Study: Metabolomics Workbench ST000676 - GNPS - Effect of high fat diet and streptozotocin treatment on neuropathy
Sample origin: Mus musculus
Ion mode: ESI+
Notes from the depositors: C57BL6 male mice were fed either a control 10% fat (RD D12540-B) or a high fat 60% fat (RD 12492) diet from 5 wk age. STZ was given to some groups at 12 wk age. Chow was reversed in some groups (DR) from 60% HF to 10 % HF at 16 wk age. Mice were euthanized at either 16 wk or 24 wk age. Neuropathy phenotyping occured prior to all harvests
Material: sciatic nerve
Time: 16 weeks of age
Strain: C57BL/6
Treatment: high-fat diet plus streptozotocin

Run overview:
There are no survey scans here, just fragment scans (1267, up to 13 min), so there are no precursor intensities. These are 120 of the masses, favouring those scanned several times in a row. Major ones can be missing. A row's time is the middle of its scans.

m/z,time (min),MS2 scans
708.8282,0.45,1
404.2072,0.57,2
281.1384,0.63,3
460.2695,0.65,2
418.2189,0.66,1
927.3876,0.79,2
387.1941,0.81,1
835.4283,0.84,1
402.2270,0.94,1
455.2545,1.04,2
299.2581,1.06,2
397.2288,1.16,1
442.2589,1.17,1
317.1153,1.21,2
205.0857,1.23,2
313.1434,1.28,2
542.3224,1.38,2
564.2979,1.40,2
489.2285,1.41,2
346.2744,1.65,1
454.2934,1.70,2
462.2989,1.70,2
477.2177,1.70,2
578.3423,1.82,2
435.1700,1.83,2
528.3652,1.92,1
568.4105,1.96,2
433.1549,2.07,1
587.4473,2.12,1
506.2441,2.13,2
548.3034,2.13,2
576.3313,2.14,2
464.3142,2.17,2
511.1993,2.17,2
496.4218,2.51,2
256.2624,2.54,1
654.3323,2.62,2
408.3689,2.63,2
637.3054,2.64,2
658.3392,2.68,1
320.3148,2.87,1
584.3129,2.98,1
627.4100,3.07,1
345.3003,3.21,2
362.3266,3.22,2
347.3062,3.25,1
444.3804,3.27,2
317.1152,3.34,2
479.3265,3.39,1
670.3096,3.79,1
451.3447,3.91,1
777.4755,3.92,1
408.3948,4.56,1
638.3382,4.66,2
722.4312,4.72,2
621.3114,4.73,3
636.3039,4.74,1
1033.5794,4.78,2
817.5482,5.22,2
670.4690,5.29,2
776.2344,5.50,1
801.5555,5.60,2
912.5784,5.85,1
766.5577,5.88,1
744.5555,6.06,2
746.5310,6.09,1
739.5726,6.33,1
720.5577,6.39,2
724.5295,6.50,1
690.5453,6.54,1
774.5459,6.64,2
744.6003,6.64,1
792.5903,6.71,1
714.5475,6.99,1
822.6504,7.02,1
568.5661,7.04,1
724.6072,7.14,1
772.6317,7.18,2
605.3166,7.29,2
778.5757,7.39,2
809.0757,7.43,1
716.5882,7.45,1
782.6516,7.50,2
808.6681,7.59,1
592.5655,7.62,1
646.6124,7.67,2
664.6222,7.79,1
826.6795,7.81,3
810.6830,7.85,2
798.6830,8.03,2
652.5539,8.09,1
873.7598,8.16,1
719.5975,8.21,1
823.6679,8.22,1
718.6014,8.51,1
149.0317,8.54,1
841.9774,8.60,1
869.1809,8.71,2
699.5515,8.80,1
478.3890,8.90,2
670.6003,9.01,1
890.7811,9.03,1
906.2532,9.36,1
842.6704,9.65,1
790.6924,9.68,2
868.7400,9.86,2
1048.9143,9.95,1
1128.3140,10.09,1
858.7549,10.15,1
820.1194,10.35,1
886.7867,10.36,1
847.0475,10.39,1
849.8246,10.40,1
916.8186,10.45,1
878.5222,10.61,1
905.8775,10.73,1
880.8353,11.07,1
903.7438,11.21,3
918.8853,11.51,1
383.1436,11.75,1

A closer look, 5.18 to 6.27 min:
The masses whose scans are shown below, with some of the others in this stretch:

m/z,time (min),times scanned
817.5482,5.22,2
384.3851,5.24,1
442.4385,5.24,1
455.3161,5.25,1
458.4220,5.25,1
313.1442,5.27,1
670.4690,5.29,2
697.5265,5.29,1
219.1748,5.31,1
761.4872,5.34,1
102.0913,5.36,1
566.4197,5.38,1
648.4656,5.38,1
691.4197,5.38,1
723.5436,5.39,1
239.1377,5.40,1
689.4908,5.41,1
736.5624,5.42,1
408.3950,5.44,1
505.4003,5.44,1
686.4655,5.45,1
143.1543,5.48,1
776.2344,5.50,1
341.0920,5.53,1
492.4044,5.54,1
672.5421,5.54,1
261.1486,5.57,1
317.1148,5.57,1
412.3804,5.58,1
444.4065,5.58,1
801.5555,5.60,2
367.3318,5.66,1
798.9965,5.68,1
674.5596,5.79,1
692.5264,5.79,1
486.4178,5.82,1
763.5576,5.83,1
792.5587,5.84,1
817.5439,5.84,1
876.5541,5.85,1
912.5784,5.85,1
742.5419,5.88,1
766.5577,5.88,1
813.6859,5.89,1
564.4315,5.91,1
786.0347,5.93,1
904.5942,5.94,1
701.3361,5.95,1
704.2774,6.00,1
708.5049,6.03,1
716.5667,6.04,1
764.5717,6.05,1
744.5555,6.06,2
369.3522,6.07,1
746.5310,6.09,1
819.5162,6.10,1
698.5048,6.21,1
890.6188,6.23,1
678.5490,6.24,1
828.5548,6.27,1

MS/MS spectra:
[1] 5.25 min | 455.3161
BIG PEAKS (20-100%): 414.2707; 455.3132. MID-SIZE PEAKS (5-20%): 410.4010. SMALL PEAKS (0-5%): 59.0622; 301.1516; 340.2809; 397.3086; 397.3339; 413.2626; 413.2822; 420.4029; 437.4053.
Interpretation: Tentative composition C27H44NaO4+. Another ion of the same compound would help confirm this.

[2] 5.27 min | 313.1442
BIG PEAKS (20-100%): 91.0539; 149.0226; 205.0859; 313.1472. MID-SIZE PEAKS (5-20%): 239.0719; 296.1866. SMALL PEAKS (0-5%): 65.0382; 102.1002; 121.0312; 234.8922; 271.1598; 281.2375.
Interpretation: Fragment formulas: 205.0859 C12H13O3+, 149.0226 C8H5O3+, 91.0539 C7H7+. [M+H]+ of C19H20O4; probably Benzyl butyl phthalate, CCCCOC(=O)c1ccccc1C(=O)OCc1ccccc1 or a near isomer. Likely class: Benzene and substituted derivatives.

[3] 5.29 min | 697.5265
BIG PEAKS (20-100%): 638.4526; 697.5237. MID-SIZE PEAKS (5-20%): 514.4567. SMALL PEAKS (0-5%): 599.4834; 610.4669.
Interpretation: Ion C37H75N2NaO6P+, likely [M+Na]+ of C37H75N2O6P; structure open. Likely class: Sphingolipids. This scan alone may not settle the call.

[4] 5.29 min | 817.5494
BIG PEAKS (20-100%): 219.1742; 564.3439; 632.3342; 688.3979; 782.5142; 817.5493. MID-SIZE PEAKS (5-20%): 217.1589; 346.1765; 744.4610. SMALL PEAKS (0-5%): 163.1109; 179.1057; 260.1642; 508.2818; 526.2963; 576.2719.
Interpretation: Assigned ions: 564.3439 C33H46N3O5+, 219.1742 C15H23O+. Ion C48H73N4O7+, likely [M+NH4]+ of C48H69N3O7; structure open. Likely class: Benzene and substituted derivatives.
Chance of each structure for C48H69N3O7 [M+NH4]+: 0.12 CC(C)(C)c1cc(Cn2c(=O)n(Cc3cc(C(C)(C)C)c(O)c(C(C)(C)C)c3)c(=O)n(C(O)c3cc(C(C)(C)C)c(O)c(C(C)(C)C)c3)c2=O)cc(C(C)(C)C)c1O (in silico); 0.04 CC(C)(C)c1cc(Cn2c(=O)n(Cc3cc(C(C)(C)C)c(O)c(C(C)(C)C)c3)c(=O)n(Cc3cc(C(C)(C)C)c(O)c(C(C)(C)CO)c3)c2=O)cc(C(C)(C)C)c1O (in silico); 0.84 none of these

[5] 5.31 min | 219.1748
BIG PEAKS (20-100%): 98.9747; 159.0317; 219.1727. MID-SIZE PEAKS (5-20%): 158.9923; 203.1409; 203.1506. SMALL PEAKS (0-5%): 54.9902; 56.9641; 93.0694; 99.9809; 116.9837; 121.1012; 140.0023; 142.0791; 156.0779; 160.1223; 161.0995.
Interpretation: Composition C15H23O+; not identified further. This scan alone may not settle the call. Much of the strong signal is not assigned to this ion.

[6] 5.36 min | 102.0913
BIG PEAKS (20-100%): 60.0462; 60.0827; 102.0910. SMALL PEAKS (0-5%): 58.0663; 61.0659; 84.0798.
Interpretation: Tentative composition C5H12NO+.

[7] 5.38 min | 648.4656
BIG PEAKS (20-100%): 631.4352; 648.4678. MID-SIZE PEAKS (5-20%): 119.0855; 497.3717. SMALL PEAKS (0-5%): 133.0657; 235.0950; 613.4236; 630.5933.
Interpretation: Mass differences fit NH3 to 631.4352. By mass alone: 119.0855 C9H11+.

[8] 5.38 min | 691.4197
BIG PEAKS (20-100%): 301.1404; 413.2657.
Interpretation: Tentative composition C40H60NaO8+. This scan alone may not settle the call.

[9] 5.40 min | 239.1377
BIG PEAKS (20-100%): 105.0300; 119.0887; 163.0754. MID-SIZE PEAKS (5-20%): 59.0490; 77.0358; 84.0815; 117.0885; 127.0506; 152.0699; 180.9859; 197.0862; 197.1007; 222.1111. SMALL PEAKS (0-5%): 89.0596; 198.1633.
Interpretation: By mass alone: 84.0815 C5H10N+, 59.0490 C3H7O+.

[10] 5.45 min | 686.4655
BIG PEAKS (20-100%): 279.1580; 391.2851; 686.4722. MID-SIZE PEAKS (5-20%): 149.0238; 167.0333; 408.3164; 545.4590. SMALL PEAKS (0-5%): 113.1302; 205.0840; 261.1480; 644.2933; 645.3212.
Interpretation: Tentative composition C40H64NO8+. Another ion of the same compound would help confirm this.

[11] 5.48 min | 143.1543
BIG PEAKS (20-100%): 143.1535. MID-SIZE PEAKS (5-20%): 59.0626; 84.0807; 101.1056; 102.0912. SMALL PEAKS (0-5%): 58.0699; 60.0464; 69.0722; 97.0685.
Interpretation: Tentative composition C8H19N2+. This scan alone may not settle the call.

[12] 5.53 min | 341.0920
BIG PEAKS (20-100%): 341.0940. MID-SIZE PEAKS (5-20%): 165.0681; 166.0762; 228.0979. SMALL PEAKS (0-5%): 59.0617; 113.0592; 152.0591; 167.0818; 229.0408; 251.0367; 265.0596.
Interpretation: Ranked ion formulas (unconfirmed): C13H17N4O5S+, score 0.53. The first would be C13H16N4O5S as [M+H]+. If C13H17N4O5S+: assigned product ions: 265.0596 C7H13N4O5S+, 228.0979 C9H14N3O4+, 165.0681 C5H13N2O2S+.

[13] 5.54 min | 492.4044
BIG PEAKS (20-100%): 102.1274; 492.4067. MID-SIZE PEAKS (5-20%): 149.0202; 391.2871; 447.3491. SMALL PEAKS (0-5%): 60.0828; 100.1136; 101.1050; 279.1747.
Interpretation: Tentative composition C30H54NO4+. This scan alone may not settle the call.

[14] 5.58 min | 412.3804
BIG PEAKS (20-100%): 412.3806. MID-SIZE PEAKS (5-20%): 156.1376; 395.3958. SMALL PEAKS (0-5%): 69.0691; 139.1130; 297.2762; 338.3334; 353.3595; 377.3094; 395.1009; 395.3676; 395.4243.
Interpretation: Composition C25H50NO3+; not identified further. This scan alone may not settle the call.

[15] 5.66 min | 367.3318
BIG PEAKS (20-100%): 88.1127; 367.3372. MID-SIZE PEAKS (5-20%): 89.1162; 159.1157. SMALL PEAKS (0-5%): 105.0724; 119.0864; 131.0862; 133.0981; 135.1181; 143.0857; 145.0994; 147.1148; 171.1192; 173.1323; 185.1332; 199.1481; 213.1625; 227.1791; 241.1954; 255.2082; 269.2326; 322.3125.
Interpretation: By mass alone: 88.1127 C5H14N+.

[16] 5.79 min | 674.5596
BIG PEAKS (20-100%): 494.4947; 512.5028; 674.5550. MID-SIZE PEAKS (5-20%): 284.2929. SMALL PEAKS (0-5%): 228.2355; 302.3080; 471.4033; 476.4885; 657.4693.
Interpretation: Assigned product ions: 512.5028 C32H66NO3+, 494.4947 C32H64NO2+, 284.2929 C18H38NO+. A weak lead: HexCer 32:0;O2, C38H75NO8, [M+H]+.

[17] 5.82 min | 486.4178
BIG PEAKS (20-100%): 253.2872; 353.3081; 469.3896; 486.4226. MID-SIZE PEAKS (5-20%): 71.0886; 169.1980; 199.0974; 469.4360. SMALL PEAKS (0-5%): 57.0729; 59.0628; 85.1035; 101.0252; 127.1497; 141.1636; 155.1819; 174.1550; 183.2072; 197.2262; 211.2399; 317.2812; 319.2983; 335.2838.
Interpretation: Ranked ion formulas (unconfirmed): C28H56NO5+, score 0.82. The first would be C28H52O5 as [M+NH4]+. Mass differences fit NH3 to 469.3896.

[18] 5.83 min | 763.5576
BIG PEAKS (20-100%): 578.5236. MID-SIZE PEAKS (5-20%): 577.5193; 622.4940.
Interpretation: Assigned ions: 622.4940 C37H69NO4P+, 578.5236 C33H73NO4P+. Ion C40H80N2O9P+, likely [M+NH4]+ of C40H76NO9P; structure open.
Chance of each structure for C40H76NO9P [M+NH4]+: 0.11 CCCCCCCCC=CCCCCCCCC(=O)OC(COC(=O)CCCCCCCCCCCCCCC)COP(=O)(O)OCC(N)C=O; 0.89 none of these

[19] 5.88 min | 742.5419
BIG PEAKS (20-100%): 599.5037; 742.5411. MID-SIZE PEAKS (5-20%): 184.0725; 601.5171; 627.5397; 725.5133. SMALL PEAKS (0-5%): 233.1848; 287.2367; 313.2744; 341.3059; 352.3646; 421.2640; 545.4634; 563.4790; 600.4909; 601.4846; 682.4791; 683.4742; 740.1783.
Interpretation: Peaks explained: 725.5133 C41H74O8P+, 601.5171 C39H69O4+, 599.5037 C39H67O4+, 184.0725 C5H15NO4P+. Tentative composition C41H77NO8P+.

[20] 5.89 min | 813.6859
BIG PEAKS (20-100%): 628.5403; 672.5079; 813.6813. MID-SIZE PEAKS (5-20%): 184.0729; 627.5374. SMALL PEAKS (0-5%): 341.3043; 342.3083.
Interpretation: Assigned product ions: 628.5403 C37H75NO4P+, 341.3043 C21H41O3+, 184.0729 C5H15NO4P+. Ion C47H94N2O6P+, likely [M+H]+ of C47H93N2O6P; structure open.

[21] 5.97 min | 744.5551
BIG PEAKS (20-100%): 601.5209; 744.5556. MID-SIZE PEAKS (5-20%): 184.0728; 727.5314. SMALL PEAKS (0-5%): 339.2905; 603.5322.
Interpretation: Assigned ions: 601.5209 C39H69O4+, 184.0728 C5H15NO4P+. Tentative composition C41H79NO8P+. Likely class: Glycerophospholipids.

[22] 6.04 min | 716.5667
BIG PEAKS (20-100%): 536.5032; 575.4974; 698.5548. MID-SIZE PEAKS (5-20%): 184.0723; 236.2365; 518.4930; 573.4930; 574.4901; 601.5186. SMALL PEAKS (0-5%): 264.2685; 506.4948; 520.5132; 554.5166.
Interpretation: Assigned ions: 698.5548 C40H76NO8+, 601.5186 C39H69O4+, 536.5032 C34H66NO3+, 518.4930 C34H64NO2+, 264.2685 C18H34N+, 236.2365 C16H30N+. Composition C40H78NO9+; not identified further.

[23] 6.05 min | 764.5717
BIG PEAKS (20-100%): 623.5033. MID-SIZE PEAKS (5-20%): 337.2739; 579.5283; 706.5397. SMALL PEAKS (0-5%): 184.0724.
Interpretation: Tentative composition C42H79NNaO9+. Another ion of the same compound would help confirm this.

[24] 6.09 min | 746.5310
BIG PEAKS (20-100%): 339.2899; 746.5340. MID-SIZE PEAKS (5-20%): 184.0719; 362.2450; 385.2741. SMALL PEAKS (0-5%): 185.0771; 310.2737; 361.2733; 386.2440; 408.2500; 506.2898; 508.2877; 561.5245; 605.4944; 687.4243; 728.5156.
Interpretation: Peaks explained: 561.5245 C37H69O3+, 408.2500 C19H39NO6P+, 385.2741 C25H37O3+, 361.2733 C23H37O3+, 339.2899 C21H39O3+, 310.2737 C19H36NO2+. A weak lead: PS O-34:2, C40H76NO9P, [M+H]+.

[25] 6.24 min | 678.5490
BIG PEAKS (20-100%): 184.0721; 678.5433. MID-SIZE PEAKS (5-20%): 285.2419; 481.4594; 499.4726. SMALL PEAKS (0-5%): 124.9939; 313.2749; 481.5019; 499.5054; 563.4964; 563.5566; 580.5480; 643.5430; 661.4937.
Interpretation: Ranked ion formulas (unconfirmed): C44H72NO4+, score 0.37.

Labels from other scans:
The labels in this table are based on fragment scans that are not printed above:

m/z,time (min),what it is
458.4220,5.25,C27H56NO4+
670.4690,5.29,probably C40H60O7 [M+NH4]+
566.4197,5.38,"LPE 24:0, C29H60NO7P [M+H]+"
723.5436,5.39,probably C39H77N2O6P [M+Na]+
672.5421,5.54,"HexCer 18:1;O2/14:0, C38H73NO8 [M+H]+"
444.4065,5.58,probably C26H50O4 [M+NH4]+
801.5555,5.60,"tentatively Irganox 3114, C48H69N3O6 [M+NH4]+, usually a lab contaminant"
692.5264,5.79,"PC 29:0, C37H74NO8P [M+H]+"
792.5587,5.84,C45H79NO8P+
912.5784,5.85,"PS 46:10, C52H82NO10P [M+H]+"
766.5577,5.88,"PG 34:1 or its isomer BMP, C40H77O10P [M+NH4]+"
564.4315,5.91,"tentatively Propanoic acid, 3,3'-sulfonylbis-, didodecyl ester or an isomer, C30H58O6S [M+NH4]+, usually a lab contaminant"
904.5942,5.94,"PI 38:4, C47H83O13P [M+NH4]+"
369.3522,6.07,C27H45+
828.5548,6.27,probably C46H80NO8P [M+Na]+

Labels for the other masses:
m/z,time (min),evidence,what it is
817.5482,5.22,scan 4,probably C48H69N3O7 [M+NH4]+
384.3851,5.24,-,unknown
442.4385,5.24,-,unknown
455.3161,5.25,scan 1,tentatively C27H44NaO4+
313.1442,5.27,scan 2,"likely Benzyl butyl phthalate or an isomer, C19H20O4 [M+H]+, usually a lab contaminant"
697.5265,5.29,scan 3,probably C37H75N2O6P [M+Na]+
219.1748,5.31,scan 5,probably C15H23O+ (the spectrum may be mixed)
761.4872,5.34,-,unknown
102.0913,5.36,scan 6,tentatively C5H12NO+
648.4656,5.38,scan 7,unknown
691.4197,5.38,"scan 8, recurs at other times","tentatively C40H60NaO8+ (perhaps background, or a peak's tail)"
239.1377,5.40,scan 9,unknown
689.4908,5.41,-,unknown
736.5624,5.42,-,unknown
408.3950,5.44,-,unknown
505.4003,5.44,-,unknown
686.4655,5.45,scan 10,tentatively C40H64NO8+
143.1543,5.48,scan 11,tentatively C8H19N2+
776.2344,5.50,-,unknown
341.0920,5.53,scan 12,unknown
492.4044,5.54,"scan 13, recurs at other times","tentatively C30H54NO4+ (perhaps background, or a peak's tail)"
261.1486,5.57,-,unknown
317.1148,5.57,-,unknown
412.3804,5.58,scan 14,probably C25H50NO3+
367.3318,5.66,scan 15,unknown
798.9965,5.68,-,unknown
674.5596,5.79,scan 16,"tentatively HexCer 32:0;O2, C38H75NO8 [M+H]+"
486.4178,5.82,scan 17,unknown
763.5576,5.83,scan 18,probably C40H76NO9P [M+NH4]+
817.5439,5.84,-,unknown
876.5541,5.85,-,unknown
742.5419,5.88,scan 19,tentatively C41H77NO8P+
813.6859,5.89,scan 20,probably C47H93N2O6P [M+H]+
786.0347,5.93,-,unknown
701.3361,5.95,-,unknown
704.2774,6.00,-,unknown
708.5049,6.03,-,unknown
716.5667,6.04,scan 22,probably C40H78NO9+
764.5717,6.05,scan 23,tentatively C42H79NNaO9+
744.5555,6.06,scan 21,tentatively C41H79NO8P+
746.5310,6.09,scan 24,"tentatively PS O-34:2, C40H76NO9P [M+H]+"
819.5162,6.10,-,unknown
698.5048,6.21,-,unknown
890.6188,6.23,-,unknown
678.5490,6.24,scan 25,unknown